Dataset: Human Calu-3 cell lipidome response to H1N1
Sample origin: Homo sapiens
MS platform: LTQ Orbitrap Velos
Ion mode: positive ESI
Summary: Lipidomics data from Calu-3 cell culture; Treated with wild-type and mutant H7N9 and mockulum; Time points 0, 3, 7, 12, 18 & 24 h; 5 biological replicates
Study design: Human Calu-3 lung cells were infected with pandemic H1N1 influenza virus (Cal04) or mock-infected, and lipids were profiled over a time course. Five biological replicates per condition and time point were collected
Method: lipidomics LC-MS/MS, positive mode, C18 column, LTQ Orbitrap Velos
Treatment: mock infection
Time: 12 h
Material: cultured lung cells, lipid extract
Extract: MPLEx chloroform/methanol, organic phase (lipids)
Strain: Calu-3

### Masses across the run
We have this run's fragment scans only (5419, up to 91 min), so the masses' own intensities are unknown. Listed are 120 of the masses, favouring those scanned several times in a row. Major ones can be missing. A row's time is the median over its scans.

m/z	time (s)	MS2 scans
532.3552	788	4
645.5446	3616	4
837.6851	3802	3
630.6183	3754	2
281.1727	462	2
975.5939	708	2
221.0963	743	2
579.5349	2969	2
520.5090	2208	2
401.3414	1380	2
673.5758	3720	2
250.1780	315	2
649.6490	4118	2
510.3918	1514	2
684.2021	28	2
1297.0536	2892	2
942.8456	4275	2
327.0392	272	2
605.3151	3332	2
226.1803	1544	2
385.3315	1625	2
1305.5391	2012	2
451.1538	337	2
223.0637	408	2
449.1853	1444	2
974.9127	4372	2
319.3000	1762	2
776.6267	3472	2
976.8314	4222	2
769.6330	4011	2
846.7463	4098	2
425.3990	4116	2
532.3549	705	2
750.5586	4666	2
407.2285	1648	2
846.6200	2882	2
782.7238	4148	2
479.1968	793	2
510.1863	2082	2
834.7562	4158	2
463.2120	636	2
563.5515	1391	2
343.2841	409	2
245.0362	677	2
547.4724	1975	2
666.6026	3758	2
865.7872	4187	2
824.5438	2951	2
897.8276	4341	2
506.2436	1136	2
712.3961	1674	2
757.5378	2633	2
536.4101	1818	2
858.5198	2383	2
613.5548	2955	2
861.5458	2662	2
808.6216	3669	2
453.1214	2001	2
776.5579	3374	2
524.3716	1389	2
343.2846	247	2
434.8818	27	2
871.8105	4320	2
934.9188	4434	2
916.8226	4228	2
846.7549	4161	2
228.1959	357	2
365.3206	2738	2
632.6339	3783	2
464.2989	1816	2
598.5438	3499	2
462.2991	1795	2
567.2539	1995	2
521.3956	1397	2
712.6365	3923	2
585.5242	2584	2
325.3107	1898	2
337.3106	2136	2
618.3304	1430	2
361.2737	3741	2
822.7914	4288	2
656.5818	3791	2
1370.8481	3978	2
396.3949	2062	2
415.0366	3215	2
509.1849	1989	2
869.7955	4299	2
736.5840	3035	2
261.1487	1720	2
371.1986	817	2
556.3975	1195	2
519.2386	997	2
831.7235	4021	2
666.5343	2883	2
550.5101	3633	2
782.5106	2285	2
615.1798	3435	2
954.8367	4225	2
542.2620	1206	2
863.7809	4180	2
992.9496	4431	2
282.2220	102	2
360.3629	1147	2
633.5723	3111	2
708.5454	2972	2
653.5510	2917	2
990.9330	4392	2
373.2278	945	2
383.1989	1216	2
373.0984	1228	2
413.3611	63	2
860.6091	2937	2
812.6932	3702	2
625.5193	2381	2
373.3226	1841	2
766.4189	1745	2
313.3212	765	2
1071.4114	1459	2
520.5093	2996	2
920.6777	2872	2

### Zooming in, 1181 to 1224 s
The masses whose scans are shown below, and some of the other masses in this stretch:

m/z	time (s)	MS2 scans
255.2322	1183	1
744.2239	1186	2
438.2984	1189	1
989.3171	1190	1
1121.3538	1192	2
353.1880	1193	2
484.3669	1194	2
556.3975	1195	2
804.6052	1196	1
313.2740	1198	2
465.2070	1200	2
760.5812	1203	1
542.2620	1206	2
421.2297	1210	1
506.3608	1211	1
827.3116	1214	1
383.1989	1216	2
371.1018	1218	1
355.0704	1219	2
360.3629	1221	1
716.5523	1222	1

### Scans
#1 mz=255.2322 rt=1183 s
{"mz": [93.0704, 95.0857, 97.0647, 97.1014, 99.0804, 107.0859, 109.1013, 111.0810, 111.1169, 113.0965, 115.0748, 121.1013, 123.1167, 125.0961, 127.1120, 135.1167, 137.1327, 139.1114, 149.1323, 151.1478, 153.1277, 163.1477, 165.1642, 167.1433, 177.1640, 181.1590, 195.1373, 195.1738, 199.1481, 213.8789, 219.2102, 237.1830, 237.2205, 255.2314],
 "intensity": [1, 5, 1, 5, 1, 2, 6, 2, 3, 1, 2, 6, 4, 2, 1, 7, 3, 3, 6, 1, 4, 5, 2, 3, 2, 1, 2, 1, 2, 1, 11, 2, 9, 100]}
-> The ion is C16H31O2+.
Peaks:
- m/z 93.0704 C7H9+
- m/z 95.0857 C7H11+
- m/z 97.0647 C6H9O+
- m/z 97.1014 C7H13+
- m/z 99.0804 C6H11O+
- m/z 107.0859 C8H11+
- m/z 109.1013 C8H13+
- m/z 111.0810 C7H11O+
- m/z 111.1169 C8H15+
- m/z 113.0965 C7H13O+
- m/z 115.0748 C6H11O2+
- m/z 121.1013 C9H13+
- m/z 123.1167 C9H15+
- m/z 125.0961 C8H13O+
- m/z 127.1120 C8H15O+
- m/z 135.1167 C10H15+
- m/z 137.1327 C10H17+
- m/z 139.1114 C9H15O+
- m/z 151.1478 C11H19+
- m/z 153.1277 C10H17O+
- m/z 165.1642 C12H21+ (loss of C4H10O2)
- m/z 167.1433 C11H19O+ (loss of C5H12O)
- m/z 177.1640 C13H21+
- m/z 181.1590 C12H21O+ (loss of C4H10O)
- m/z 195.1738 C13H23O+ (loss of C3H8O)
- m/z 219.2102 C16H27+ (loss of 2 H2O)
- m/z 237.2205 C16H29O+ (loss of H2O)
- m/z 255.2314 precursor

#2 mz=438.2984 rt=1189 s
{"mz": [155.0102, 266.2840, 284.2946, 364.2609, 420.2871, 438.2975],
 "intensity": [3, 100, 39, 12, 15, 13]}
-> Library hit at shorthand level: LPE O-16:1 | C21H44NO6P | [M+H]+. The chain is known only by its carbons and double bonds.
Peaks:
- m/z 155.0102 C3H8O5P+
- m/z 266.2840 C18H36N+
- m/z 284.2946 C18H38NO+
- m/z 364.2609 C18H39NO4P+ (loss of C3H6O2)
- m/z 420.2871 C21H43NO5P+ (loss of H2O)
- m/z 438.2975 precursor

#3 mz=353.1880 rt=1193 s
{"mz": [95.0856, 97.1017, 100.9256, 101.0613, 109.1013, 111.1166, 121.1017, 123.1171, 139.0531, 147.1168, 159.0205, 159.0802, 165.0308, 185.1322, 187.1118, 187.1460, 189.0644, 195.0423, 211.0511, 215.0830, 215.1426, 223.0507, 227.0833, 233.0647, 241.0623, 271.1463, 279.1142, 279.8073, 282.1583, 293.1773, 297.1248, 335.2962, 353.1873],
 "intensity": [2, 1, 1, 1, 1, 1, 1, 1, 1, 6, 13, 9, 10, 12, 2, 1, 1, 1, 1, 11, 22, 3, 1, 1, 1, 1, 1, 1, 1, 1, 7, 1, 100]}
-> Neutral losses: C4H8 to 297.1248. Low-mass fragments fit 147.1168 C11H15+, 123.1171 C9H15+, 95.0856 C7H11+. Ranked ion formulas (unconfirmed): C19H30O4P+, score 0.22. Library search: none.

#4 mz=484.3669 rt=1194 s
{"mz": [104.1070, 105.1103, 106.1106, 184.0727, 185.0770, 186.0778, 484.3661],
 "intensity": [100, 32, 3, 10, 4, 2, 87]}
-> Tentative composition C24H53NO6P+. What was isolated is the M+2 isotope of that ion.

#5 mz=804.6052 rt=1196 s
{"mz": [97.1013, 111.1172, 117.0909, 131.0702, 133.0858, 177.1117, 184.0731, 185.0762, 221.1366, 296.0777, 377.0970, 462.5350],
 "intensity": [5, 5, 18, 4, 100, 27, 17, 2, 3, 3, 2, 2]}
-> [M+NH4]+ of C40H82O14; a weak lead is CCCCCCCCCCCCCCOCCOCCOCCOCCOCCOCCOCCOCCOCCOCCOCCOCCOCCO or something close to it. Likely class: Organooxygen compounds.
Peaks:
- m/z 97.1013 C7H13+
- m/z 111.1172 C8H15+
- m/z 117.0909 C6H13O2+
- m/z 133.0858 C6H13O3+
- m/z 177.1117 C8H17O4+

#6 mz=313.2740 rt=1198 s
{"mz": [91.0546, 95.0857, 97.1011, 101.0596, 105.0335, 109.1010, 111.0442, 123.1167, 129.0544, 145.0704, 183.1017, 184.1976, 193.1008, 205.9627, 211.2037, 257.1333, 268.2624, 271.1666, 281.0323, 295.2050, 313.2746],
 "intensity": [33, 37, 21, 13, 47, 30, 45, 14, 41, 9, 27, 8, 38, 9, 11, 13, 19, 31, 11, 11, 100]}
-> The ion is C19H37O3+. A better scan would help confirm this.

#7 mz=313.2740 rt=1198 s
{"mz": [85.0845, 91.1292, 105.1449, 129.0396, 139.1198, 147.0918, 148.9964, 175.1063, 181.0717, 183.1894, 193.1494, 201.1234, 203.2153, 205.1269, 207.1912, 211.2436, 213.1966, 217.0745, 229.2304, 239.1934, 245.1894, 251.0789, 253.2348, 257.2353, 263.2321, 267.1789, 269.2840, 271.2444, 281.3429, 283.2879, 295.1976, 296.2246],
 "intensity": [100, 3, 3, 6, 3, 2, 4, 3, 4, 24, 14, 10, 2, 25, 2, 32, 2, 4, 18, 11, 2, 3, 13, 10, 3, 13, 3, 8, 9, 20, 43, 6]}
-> The ion is C19H37O3+. A better scan would help confirm this.

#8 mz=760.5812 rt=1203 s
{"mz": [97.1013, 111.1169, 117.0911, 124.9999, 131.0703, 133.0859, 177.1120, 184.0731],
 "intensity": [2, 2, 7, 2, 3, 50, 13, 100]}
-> Lipid: PC 34:1 (C42H82NO8P, [M+H]+). Sum composition; the individual chains are not resolved.
Peaks:
- m/z 117.0911 C6H13O2+
- m/z 184.0731 C5H15NO4P+

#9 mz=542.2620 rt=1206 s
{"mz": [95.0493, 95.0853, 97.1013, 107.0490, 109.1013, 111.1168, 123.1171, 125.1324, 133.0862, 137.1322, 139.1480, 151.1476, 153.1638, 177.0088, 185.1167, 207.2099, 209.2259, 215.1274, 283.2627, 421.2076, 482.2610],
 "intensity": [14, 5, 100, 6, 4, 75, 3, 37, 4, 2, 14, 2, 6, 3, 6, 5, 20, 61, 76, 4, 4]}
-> Low-mass fragments fit 153.1638 C11H21+, 139.1480 C10H19+, 125.1324 C9H17+, 111.1168 C8H15+, 97.1013 C7H13+, 95.0853 C7H11+, 95.0493 C6H7O+. Ranked ion formulas (unconfirmed): C26H40NO11+, score 0.21. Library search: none.

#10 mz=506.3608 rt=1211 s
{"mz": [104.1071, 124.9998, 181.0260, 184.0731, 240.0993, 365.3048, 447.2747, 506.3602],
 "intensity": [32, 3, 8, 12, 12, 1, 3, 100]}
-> Lipid LPC O-18:2 (C26H52NO6P, [M+H]+); chains and positions are not fixed.
Peaks:
- m/z 104.1071 C5H14NO+
- m/z 124.9998 C2H6O4P+
- m/z 181.0260 C5H10O5P+
- m/z 184.0731 C5H15NO4P+
- m/z 240.0993 C8H19NO5P+
- m/z 506.3602 precursor

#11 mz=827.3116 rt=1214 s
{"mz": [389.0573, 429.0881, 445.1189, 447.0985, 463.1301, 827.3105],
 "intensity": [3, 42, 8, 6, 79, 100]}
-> Likely siloxane background ion.

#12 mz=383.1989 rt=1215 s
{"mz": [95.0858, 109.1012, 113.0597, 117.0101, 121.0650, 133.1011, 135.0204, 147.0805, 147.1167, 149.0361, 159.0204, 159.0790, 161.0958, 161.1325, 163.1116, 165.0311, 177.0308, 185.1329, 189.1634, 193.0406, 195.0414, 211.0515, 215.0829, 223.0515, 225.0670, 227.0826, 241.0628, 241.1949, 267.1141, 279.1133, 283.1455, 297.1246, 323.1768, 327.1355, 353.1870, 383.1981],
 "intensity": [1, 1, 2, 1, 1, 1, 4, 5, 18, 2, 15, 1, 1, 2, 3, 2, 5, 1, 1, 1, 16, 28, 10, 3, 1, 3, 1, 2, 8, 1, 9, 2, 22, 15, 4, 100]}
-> Neutral losses: CH2O to 353.1870, C4H8 to 327.1355, C2H4O2 to 323.1768. Low-mass fragments fit 161.1325 C12H17+, 147.1167 C11H15+, 113.0597 C6H9O2+. Formula: undetermined. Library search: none.

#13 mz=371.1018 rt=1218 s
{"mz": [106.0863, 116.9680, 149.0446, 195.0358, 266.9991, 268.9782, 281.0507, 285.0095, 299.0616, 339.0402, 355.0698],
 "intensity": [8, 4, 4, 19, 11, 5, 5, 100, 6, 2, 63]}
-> Likely siloxane background ion.

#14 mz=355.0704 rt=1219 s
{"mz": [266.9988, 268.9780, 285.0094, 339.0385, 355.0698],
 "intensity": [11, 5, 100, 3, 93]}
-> Likely siloxane background ion.

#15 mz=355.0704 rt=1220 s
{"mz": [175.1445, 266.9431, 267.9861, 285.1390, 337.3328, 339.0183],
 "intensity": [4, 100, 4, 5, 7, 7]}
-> Likely siloxane background ion. A better scan would help confirm this.

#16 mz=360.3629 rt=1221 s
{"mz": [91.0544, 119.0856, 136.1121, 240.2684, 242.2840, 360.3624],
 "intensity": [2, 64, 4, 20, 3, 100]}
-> The ion is C25H46N+. Likely class: Benzene and substituted derivatives.
Peaks:
- m/z 119.0856 C9H11+
- m/z 136.1121 C9H14N+
- m/z 240.2684 C16H34N+
- m/z 242.2840 C16H36N+
- m/z 360.3624 precursor

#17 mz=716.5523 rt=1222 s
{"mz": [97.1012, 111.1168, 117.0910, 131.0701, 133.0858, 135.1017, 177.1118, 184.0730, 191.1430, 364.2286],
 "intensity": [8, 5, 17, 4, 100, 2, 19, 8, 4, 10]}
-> [M+NH4]+ of C36H74O12; a weak lead is CCCCCCCCCCCCCCOCCOCCOCCOCCOCCOCCOCCOCCOCCOCCOCCO or something close to it. Likely class: Organooxygen compounds.
Peaks:
- m/z 97.1012 C7H13+
- m/z 111.1168 C8H15+
- m/z 117.0910 C6H13O2+
- m/z 131.0701 C6H11O3+
- m/z 133.0858 C6H13O3+
- m/z 177.1118 C8H17O4+
- m/z 191.1430 C13H19O+

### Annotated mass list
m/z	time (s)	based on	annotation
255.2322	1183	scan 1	C16H31O2+
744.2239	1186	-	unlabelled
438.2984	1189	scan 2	putatively LPE O-16:1, C21H44NO6P [M+H]+
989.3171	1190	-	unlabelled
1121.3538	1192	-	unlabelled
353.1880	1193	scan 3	unlabelled
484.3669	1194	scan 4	perhaps an isotope peak of C24H53NO6P+
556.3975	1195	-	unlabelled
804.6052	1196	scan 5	tentatively CCCCCCCCCCCCCCOCCOCCOCCOCCOCCOCCOCCOCCOCCOCCOCCOCCOCCO or an isomer, C40H82O14 [M+NH4]+, usually a lab contaminant
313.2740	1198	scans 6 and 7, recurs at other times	probably C19H37O3+ (perhaps background, or a peak's tail)
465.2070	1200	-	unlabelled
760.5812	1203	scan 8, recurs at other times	PC 34:1, C42H82NO8P [M+H]+ (perhaps background, or a peak's tail)
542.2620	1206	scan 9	unlabelled
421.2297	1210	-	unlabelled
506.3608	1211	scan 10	LPC O-18:2, C26H52NO6P [M+H]+
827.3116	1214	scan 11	probably a siloxane background ion
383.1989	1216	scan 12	unlabelled
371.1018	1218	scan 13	probably a siloxane background ion
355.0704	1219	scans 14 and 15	probably a siloxane background ion
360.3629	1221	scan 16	C25H46N+
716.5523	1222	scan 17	tentatively CCCCCCCCCCCCCCOCCOCCOCCOCCOCCOCCOCCOCCOCCOCCOCCO or an isomer, C36H74O12 [M+NH4]+, usually a lab contaminant